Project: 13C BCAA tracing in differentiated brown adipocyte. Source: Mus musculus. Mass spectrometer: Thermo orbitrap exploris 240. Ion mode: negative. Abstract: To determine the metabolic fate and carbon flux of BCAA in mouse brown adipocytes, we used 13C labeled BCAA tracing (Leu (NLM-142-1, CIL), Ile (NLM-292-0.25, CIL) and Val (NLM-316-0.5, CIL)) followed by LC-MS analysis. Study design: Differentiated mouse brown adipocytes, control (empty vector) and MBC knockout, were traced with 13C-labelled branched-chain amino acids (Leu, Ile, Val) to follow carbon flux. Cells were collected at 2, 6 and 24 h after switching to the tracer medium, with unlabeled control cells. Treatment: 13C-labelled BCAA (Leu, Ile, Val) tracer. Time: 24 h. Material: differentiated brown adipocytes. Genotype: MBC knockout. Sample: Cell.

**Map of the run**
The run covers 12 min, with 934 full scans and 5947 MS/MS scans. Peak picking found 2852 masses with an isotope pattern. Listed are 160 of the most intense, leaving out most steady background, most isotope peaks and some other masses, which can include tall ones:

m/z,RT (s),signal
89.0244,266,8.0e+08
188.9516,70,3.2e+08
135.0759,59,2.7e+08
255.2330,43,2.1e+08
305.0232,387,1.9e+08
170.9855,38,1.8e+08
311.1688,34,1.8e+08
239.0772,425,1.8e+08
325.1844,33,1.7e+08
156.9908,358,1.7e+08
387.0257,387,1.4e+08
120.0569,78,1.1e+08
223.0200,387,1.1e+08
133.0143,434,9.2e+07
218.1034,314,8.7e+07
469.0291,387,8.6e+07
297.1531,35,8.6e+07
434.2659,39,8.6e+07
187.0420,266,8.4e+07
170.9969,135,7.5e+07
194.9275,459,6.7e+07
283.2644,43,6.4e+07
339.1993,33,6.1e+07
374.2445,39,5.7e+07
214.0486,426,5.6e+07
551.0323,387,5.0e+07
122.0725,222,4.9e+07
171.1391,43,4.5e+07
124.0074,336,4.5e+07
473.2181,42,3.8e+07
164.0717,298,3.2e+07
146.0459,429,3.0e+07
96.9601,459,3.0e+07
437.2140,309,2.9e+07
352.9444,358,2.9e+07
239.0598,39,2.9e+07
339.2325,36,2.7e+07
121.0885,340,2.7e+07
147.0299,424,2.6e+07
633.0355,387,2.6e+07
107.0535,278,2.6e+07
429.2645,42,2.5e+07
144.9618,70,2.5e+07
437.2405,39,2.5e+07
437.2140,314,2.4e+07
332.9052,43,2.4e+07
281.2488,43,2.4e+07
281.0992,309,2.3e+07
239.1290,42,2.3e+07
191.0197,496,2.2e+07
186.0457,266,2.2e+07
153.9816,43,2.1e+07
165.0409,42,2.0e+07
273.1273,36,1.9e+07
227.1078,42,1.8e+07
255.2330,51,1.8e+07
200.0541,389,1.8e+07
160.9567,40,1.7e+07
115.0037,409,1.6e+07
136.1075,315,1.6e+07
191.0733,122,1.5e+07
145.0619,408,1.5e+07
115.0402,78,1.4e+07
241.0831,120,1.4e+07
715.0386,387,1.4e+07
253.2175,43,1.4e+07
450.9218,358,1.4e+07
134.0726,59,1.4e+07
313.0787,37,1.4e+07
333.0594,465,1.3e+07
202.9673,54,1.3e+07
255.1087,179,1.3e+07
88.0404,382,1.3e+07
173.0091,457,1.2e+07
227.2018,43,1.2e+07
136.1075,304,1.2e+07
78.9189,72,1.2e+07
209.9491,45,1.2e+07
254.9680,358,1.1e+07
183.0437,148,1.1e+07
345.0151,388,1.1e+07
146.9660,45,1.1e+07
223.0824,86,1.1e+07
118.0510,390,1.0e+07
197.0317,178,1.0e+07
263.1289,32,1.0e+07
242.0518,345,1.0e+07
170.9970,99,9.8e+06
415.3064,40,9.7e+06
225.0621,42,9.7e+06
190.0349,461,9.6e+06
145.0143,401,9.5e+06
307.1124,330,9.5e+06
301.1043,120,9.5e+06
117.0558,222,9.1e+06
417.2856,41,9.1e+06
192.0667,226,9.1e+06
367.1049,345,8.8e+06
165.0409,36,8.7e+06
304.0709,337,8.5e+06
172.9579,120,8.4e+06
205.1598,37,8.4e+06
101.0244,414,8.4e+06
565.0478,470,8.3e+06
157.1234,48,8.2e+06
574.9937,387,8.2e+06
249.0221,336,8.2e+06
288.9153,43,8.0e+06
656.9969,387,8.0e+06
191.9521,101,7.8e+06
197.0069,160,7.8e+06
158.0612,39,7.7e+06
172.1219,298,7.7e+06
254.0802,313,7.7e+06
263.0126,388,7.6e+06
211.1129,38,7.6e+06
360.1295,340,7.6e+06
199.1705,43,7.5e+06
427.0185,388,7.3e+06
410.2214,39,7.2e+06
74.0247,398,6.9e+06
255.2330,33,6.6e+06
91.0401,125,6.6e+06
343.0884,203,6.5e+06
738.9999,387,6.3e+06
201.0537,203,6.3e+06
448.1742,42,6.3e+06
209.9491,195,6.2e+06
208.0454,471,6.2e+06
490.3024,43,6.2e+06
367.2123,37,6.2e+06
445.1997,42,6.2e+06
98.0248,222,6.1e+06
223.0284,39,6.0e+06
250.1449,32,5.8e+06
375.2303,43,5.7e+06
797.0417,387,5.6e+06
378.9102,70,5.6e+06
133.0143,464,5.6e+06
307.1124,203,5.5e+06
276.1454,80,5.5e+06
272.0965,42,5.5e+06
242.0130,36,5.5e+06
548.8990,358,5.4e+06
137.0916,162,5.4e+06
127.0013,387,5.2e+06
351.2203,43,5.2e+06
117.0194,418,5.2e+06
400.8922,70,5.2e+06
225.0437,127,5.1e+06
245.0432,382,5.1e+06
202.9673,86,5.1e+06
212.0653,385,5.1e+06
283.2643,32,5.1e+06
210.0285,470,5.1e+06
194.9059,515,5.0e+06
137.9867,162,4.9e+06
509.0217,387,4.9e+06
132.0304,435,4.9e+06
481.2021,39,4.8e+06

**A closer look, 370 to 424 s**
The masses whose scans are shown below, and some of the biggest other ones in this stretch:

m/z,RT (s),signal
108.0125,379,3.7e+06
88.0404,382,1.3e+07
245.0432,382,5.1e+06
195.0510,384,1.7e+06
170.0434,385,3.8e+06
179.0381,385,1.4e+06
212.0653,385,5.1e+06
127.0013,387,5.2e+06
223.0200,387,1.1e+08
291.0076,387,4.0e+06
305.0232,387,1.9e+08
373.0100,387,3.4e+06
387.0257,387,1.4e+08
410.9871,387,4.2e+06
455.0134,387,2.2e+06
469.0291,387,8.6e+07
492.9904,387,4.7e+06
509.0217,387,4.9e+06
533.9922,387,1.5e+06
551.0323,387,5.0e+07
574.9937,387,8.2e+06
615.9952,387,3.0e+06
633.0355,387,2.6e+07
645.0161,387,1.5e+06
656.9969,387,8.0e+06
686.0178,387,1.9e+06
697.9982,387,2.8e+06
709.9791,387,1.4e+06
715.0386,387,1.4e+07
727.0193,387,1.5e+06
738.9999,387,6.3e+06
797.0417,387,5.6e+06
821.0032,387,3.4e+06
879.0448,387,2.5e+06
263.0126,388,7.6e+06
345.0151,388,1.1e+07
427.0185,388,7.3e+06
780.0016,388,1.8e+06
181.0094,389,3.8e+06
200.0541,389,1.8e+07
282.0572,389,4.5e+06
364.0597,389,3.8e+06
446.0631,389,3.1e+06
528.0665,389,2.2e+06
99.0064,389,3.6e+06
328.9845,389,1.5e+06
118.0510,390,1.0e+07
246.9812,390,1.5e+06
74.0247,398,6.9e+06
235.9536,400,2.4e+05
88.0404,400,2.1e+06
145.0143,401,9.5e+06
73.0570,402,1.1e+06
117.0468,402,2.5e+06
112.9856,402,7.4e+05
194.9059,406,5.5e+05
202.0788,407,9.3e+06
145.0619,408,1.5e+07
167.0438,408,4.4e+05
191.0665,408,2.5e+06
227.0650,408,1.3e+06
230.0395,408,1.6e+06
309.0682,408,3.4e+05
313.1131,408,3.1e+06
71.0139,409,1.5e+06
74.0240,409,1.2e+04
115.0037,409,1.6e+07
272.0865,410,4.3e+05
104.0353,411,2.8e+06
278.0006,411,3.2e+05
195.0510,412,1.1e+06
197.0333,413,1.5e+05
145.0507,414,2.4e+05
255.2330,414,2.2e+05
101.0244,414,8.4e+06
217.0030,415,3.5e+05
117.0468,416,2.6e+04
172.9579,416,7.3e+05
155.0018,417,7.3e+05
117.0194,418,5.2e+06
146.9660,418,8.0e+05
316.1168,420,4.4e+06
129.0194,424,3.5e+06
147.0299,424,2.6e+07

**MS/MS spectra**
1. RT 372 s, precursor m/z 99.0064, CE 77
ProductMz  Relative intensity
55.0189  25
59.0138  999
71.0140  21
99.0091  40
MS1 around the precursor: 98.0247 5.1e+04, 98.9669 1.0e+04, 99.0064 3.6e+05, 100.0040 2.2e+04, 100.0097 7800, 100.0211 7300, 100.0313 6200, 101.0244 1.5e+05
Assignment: Ion formula C4H3O3-; adduct and structure open. Estimated probability 0.91.

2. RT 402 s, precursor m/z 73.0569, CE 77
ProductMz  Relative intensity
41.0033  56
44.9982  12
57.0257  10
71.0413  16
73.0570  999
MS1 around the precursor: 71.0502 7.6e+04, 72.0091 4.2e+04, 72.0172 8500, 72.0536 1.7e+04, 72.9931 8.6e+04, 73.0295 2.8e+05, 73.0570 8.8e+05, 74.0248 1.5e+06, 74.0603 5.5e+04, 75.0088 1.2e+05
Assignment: Ion formula probably C4H7O-. What was isolated is the M+2 isotope of that ion. Estimated probability 0.85.

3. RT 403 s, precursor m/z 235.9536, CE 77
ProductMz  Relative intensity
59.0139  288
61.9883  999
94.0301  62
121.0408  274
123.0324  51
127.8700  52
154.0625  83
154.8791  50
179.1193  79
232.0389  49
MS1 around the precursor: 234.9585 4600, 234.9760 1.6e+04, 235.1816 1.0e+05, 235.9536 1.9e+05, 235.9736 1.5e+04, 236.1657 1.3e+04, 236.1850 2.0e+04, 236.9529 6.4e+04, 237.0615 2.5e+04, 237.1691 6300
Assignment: No annotation.

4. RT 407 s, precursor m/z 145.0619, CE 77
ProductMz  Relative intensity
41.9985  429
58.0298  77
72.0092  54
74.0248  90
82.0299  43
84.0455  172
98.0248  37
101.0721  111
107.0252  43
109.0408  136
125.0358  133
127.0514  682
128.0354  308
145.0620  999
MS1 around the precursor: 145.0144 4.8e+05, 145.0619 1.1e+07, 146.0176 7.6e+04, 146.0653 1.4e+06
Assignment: C5H10N2O3, seen as [M-H]-. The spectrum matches Glutamine, N=C(O)CCC(N)C(=O)O (MSI level 2). Alternative with the same formula: Ala-gly (CC(N)C(=O)NCC(=O)O).
Annotated peaks: 58.0298: C2H4NO-; 72.0092: C2H2NO2-; 74.0248: C2H4NO2-; 84.0455: C4H6NO-; 98.0248: C4H4NO2-; 101.0721: C4H9N2O-; 109.0408: C5H5N2O-; 127.0514: C5H7N2O2-; 128.0354: C5H6NO3-; 145.0620: C5H9N2O3- (precursor)

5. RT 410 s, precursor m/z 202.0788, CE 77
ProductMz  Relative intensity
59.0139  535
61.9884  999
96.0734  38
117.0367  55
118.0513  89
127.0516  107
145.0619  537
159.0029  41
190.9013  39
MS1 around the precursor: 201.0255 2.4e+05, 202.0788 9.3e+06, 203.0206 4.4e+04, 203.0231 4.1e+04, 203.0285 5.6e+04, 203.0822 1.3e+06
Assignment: Fragments with one fitting formula: 127.0516 C5H7N2O2-.

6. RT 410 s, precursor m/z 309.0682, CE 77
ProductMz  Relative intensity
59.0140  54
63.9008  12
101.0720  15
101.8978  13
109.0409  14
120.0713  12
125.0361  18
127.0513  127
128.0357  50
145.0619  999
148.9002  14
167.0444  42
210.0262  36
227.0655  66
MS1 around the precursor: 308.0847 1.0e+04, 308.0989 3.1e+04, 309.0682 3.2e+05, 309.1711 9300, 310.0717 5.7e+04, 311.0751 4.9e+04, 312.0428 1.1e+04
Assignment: Formula candidates: C17H10FN2O3-, score 0.85; C10H18N2O5PS-, score 0.13. The first would be C17H11FN2O3 as [M-H]-. Fragments with one fitting formula: 128.0357 C5H6NO3-, 127.0513 C5H7N2O2-, 59.0140 C2H3O2-.

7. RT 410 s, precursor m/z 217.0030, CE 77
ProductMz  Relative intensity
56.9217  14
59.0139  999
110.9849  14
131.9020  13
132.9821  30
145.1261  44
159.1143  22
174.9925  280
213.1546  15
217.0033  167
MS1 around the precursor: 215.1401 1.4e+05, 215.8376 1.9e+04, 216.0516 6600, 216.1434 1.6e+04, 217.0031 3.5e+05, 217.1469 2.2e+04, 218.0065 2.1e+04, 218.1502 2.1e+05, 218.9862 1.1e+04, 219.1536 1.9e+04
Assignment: Formula candidates: C4H11O6P2-, score 0.22. Losses from the precursor: C2H2O to 174.9925. Fragments with one fitting formula: 59.0139 C2H3O2-.

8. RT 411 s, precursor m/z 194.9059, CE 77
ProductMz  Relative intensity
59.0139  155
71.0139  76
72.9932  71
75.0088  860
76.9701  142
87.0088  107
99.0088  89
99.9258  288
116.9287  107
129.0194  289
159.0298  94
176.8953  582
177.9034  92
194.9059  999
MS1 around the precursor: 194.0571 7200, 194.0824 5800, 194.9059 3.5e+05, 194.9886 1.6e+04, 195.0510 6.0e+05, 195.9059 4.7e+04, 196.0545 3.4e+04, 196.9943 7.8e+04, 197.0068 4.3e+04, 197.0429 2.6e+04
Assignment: Reads as inorganic or metal-containing ion. This scan alone may not settle the call. Estimated probability 0.78. The spectrum may be mixed.

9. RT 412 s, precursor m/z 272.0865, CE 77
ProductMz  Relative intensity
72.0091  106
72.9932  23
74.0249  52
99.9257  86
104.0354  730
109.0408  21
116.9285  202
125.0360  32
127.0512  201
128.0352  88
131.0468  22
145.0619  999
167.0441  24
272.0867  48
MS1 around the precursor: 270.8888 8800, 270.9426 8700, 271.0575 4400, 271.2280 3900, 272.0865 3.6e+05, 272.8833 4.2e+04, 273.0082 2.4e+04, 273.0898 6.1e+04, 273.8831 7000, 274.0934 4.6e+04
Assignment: Fragments with one fitting formula: 145.0619 C5H9N2O3-, 128.0352 C5H6NO3-, 127.0512 C5H7N2O2-, 104.0354 C3H6NO3-, 74.0249 C2H4NO2-, 72.0091 C2H2NO2-.

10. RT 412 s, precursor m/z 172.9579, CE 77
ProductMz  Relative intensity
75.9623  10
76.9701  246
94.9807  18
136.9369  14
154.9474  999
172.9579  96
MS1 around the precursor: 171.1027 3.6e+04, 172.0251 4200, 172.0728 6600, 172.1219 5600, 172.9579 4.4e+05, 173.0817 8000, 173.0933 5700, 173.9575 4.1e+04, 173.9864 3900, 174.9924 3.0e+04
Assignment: Formula candidates: C5H2ClN2OS-, score 0.24. Losses from the precursor: H2O to 154.9474.

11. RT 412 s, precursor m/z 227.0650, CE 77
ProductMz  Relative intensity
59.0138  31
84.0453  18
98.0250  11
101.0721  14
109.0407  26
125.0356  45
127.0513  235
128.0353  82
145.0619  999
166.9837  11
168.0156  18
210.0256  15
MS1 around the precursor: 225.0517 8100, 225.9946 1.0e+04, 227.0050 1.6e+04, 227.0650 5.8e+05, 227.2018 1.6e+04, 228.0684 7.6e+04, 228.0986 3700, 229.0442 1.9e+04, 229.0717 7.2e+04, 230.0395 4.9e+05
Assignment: Appears at about the same time as scan 4, and together they fit one molecule, C5H10N2O3, as [M-H]- there and [M-H+CH3COONa]- here. Without that clue: Fragments with one fitting formula: 145.0619 C5H9N2O3-, 128.0353 C5H6NO3-, 127.0513 C5H7N2O2-.

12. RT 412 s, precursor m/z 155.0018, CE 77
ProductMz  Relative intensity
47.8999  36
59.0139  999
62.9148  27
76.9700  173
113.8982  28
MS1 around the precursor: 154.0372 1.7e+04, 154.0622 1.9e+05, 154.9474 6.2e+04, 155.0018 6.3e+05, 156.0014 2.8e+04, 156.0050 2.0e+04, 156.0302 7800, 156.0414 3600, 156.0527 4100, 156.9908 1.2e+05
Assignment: Formula candidates: C3H7O5S-, score 0.81. The first would be C3H8O5S as [M-H]-. If C3H7O5S-: assigned product ions: 76.9700 CHO2S-, 59.0139 C2H3O2-.

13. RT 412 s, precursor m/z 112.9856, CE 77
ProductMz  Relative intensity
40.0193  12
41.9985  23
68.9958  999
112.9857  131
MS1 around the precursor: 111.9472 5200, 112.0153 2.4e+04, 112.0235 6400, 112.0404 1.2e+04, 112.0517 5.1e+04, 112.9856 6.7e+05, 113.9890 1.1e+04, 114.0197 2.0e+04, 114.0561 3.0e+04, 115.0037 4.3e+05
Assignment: [M-H]- of C2HF3O2, probably Trifluoroacetic acid, O=C(O)C(F)(F)F. Estimated probability 0.82.
Ranked candidates for C2HF3O2 [M-H]-: Trifluoroacetic acid, O=C(O)C(F)(F)F: 0.82; other: 0.18
Annotated peaks: 68.9958: CF3-; 112.9857: C2F3O2- (precursor)

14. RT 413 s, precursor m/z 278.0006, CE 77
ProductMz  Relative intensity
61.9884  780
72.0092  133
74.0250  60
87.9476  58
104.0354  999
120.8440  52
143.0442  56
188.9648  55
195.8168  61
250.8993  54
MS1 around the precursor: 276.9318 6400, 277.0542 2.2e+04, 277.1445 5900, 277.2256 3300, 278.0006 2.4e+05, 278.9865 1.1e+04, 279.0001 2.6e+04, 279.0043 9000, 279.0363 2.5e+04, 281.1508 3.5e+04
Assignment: Formula candidates: C7H9N3O5PS-, score 0.55. If C7H9N3O5PS-: peaks explained: 74.0250 C2H4NO2-, 72.0092 C2H2NO2-.

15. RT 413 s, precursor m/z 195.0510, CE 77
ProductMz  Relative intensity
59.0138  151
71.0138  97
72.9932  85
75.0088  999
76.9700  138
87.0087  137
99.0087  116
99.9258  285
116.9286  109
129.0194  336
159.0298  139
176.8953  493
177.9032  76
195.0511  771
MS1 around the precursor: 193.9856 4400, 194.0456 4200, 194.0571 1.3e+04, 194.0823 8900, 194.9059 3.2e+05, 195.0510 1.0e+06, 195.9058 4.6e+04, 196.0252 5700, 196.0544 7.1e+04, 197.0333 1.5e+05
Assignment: [M-H]- of C6H12O7; probably Gluconic acid, O=C(O)C(O)C(O)C(O)C(O)CO or a near isomer. Estimated probability 0.87. Class: Organooxygen compounds.
Annotated peaks: 59.0138: C2H3O2-; 71.0138: C3H3O2-; 72.9932: C2HO3-; 75.0088: C2H3O3-; 87.0087: C3H3O3-; 99.0087: C4H3O3-; 129.0194: C5H5O4-; 159.0298: C6H7O5-; 195.0511: C6H11O7- (precursor)

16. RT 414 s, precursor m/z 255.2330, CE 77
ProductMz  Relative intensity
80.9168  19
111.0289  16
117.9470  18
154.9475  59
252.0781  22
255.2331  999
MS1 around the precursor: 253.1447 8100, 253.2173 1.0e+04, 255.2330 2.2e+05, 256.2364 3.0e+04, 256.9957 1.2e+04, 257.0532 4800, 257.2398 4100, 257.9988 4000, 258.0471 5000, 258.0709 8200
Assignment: Ion formula probably C16H31O2-.

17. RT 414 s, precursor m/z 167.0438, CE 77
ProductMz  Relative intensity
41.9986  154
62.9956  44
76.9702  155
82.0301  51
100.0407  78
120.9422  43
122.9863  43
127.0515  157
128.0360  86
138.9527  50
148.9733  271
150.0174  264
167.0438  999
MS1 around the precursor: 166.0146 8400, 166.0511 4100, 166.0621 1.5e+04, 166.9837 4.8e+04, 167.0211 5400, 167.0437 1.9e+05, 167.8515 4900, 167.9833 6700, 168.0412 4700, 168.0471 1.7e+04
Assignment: Elutes with scan 4, and the two masses fit one molecule, C5H10N2O3, as [M-H]- there and [M+Na-2H]- here. The ion is then C5H8N2NaO3-.
Annotated peaks: 41.9986: CNO-; 82.0301: C4H4NO-; 100.0407: C4H6NO2-; 127.0515: C5H7N2O2-; 128.0360: C5H6NO3-; 150.0174: C5H5NNaO3-; 167.0438: C5H8N2NaO3- (precursor)

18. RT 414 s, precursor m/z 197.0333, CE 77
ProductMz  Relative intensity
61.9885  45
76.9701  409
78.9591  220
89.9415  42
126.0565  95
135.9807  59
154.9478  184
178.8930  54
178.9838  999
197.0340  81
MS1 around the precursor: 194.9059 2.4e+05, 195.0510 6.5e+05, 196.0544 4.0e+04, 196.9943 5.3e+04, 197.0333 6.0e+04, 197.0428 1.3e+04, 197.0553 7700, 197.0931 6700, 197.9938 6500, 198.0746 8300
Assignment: Reads as inorganic or metal-containing ion. Estimated probability 0.65. The spectrum may be mixed.

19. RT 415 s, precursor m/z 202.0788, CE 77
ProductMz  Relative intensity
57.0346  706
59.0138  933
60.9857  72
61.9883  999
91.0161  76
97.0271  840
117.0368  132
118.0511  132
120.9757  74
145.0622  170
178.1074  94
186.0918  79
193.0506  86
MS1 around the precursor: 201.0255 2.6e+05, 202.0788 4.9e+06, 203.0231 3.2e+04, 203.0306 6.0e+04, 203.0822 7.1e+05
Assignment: No confident match or formula.

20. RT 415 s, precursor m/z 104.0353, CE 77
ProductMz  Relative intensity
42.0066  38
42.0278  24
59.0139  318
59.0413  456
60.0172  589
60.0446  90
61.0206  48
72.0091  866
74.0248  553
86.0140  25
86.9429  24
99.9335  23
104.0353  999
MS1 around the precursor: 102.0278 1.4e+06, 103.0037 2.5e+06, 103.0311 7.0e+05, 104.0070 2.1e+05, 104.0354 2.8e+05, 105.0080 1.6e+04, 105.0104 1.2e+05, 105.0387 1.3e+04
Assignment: Losses from the precursor: CH2O to 74.0248, CH4O to 72.0091, CH3NO to 59.0139. Fragments with one fitting formula: 74.0248 C2H4NO2-, 72.0091 C2H2NO2-, 59.0139 C2H3O2-.

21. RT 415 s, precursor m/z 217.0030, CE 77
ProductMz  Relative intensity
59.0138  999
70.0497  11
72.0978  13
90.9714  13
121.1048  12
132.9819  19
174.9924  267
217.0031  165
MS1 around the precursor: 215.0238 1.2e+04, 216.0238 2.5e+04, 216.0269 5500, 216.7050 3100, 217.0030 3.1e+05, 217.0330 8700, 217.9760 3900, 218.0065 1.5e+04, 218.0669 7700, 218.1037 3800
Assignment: Losses from the precursor: C2H2O to 174.9924. Fragments with one fitting formula: 59.0138 C2H3O2-.

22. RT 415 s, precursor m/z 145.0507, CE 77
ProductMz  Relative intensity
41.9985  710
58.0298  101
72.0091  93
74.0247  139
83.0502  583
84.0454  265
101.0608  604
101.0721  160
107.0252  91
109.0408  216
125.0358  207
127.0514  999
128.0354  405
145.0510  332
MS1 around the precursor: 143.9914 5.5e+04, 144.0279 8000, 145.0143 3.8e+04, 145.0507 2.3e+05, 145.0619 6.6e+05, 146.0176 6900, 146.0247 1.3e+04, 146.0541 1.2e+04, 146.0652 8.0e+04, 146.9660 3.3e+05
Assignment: Ion formula C6H9O4-; adduct and structure open. Some main peaks are unassigned, so the spectrum may be mixed. The spectrum may be mixed.

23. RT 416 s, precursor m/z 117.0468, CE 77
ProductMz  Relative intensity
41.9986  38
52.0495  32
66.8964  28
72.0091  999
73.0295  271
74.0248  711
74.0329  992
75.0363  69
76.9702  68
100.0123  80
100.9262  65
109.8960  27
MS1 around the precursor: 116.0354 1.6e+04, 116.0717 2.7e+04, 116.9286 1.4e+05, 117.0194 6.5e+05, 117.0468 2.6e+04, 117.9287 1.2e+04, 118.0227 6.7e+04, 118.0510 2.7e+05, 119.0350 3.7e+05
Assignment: No confident match or formula. The spectrum may be mixed.

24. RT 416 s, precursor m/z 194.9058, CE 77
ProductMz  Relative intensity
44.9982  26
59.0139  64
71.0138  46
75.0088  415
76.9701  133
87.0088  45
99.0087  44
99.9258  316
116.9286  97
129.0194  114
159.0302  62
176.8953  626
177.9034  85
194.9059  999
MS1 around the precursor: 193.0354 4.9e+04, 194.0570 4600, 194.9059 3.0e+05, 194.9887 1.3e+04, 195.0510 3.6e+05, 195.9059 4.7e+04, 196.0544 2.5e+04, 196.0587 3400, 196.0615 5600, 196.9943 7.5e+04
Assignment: Reads as inorganic or metal-containing ion. Estimated probability 0.80. The spectrum may be mixed.

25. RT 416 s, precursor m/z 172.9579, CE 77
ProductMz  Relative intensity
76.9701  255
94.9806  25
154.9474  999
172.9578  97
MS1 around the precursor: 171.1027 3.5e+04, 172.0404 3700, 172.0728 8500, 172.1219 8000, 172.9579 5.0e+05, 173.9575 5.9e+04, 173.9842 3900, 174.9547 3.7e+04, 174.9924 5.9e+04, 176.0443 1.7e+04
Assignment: Reads as inorganic or metal-containing ion. Estimated probability 0.80.

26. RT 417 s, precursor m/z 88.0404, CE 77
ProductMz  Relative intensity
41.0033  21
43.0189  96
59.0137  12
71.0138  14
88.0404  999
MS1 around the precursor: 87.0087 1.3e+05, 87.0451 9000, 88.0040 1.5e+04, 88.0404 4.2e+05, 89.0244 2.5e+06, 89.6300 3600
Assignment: [M-H]- of C3H7NO2; best candidate, uncertain: Lactamide, CC(O)C(N)=O. Estimated probability 0.66.
Ranked candidates for C3H7NO2 [M-H]-: Lactamide, CC(O)C(N)=O: 0.66; Alanine, CC(N)C(=O)O: 0.04; other: 0.30
Annotated peaks: 41.0033: C2HO-; 43.0189: C2H3O-; 59.0137: C2H3O2-; 71.0138: C3H3O2-; 88.0404: C3H6NO2- (precursor)

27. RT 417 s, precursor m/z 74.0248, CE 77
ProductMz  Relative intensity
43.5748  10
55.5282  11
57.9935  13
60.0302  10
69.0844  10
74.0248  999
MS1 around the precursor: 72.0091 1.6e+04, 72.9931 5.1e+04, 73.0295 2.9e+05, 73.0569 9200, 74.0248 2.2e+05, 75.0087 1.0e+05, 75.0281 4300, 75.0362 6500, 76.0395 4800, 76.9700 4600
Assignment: Ion formula C2H4NO2-; adduct and structure open. Possibly formed in the source.

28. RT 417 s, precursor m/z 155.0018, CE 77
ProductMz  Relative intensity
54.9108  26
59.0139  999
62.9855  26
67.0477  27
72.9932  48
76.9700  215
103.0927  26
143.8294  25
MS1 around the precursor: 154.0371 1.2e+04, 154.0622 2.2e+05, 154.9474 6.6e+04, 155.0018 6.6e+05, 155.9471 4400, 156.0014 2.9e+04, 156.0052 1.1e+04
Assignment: Formula candidates: C3H7O5S-, score 0.90. The first would be C3H8O5S as [M-H]-. If C3H7O5S-: peaks explained: 76.9700 CHO2S-, 72.9932 C2HO3-, 59.0139 C2H3O2-.

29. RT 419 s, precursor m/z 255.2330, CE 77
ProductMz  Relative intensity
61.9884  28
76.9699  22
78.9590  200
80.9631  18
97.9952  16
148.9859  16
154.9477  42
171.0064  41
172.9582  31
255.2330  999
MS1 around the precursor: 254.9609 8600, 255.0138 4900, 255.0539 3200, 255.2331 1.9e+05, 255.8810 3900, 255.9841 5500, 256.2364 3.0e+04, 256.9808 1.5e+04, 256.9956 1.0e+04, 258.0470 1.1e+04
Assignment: Ion formula C16H31O2-; adduct and structure open.

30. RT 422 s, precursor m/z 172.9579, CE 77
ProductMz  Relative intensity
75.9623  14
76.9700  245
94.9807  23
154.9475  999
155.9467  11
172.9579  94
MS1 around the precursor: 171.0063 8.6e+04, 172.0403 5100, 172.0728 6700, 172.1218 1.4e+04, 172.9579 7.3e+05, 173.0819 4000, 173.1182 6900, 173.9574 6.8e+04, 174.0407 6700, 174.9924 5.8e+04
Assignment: Reads as inorganic or metal-containing ion. Estimated probability 0.80.

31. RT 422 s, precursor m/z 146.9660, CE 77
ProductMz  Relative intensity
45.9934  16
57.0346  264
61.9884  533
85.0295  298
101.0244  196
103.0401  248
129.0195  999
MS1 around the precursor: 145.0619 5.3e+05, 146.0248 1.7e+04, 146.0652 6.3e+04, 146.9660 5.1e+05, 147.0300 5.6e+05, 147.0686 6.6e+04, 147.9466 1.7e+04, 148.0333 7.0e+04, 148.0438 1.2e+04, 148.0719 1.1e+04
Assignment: Not annotated. The spectrum may be mixed.

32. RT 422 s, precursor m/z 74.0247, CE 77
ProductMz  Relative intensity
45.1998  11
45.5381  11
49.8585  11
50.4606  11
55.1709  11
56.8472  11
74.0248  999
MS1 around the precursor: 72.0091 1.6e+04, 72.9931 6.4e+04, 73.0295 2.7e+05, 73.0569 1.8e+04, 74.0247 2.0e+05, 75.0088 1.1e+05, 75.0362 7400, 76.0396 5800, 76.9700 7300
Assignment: Ion formula C2H4NO2-; adduct and structure open. This scan alone may not settle the call.

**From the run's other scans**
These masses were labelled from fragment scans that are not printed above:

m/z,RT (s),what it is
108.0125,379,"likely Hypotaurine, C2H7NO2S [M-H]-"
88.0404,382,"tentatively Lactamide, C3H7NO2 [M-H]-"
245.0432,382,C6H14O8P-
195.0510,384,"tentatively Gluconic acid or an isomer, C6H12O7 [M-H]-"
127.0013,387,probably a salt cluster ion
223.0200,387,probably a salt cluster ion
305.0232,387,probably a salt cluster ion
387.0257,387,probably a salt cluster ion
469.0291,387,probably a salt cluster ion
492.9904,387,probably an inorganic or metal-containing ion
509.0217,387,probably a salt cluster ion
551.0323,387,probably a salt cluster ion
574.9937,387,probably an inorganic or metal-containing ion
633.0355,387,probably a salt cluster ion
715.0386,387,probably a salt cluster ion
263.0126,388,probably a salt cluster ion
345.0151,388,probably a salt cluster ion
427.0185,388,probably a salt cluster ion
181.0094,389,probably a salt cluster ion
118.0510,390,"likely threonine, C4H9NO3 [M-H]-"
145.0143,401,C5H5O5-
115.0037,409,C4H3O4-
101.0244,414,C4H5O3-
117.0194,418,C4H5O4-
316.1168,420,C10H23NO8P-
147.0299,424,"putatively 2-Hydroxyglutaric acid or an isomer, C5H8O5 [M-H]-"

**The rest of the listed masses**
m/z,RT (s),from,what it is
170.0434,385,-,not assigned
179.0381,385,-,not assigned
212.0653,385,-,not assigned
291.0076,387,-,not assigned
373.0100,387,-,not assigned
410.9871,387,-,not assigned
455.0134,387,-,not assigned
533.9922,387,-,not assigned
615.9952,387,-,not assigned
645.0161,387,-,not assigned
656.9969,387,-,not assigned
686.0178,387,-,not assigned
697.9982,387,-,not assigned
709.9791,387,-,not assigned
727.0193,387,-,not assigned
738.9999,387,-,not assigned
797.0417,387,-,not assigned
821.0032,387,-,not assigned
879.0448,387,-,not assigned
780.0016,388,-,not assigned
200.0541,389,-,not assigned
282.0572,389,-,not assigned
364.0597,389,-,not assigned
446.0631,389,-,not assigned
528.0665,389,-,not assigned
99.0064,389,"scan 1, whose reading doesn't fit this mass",not assigned
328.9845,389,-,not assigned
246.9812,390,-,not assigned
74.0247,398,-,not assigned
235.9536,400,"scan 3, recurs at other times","not assigned (perhaps background, or a peak's tail)"
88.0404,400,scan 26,"tentatively Lactamide, C3H7NO2 [M-H]-"
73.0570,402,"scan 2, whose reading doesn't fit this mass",not assigned
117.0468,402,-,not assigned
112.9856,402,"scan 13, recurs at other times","likely Trifluoroacetic acid, C2HF3O2 [M-H]-, usually a lab contaminant (perhaps background, or a peak's tail)"
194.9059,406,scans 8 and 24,probably an inorganic or metal-containing ion
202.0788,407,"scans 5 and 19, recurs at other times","not assigned (perhaps background, or a peak's tail)"
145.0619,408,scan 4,"putatively Glutamine or an isomer, C5H10N2O3 [M-H]-"
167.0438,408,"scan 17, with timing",probably [M+Na-2H]- of the molecule that gives 145.0619 (putatively Glutamine or an isomer)
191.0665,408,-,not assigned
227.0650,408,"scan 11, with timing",probably [M-H+CH3COONa]- of the molecule that gives 145.0619 (putatively Glutamine or an isomer)
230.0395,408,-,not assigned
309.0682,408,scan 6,not assigned
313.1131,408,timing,probably [2M+Na-2H]- of the molecule that gives 145.0619 (putatively Glutamine or an isomer)
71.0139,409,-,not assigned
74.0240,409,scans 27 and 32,probably C2H4NO2-
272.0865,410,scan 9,not assigned
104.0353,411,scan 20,not assigned
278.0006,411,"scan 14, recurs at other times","not assigned (perhaps background, or a peak's tail)"
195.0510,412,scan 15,"likely Gluconic acid or an isomer, C6H12O7 [M-H]-"
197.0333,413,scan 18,probably an inorganic or metal-containing ion
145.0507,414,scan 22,probably C6H9O4- (the spectrum may be mixed)
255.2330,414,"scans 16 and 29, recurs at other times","tentatively C16H31O2- (perhaps background, or a peak's tail)"
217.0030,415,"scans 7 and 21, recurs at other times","not assigned (perhaps background, or a peak's tail)"
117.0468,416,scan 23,not assigned
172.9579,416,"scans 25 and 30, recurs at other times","probably an inorganic or metal-containing ion (perhaps background, or a peak's tail)"
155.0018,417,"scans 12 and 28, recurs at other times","not assigned (perhaps background, or a peak's tail)"
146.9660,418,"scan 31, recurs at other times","not assigned (perhaps background, or a peak's tail)"
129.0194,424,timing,probably [M-H-H2O]- of the molecule that gives 147.0299 (putatively 2-Hydroxyglutaric acid or an isomer)

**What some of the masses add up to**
- At 408 s, 4 masses probably come from one molecule, putatively Glutamine or an isomer (C5H10N2O3): 145.0619 [M-H]-, 167.0438 [M+Na-2H]-, 227.0650 [M-H+CH3COONa]- and 313.1131 [2M+Na-2H]-.
- At 424 s, 2 masses probably come from one molecule, putatively 2-Hydroxyglutaric acid or an isomer (C5H8O5): 147.0299 [M-H]- and 129.0194 [M-H-H2O]-.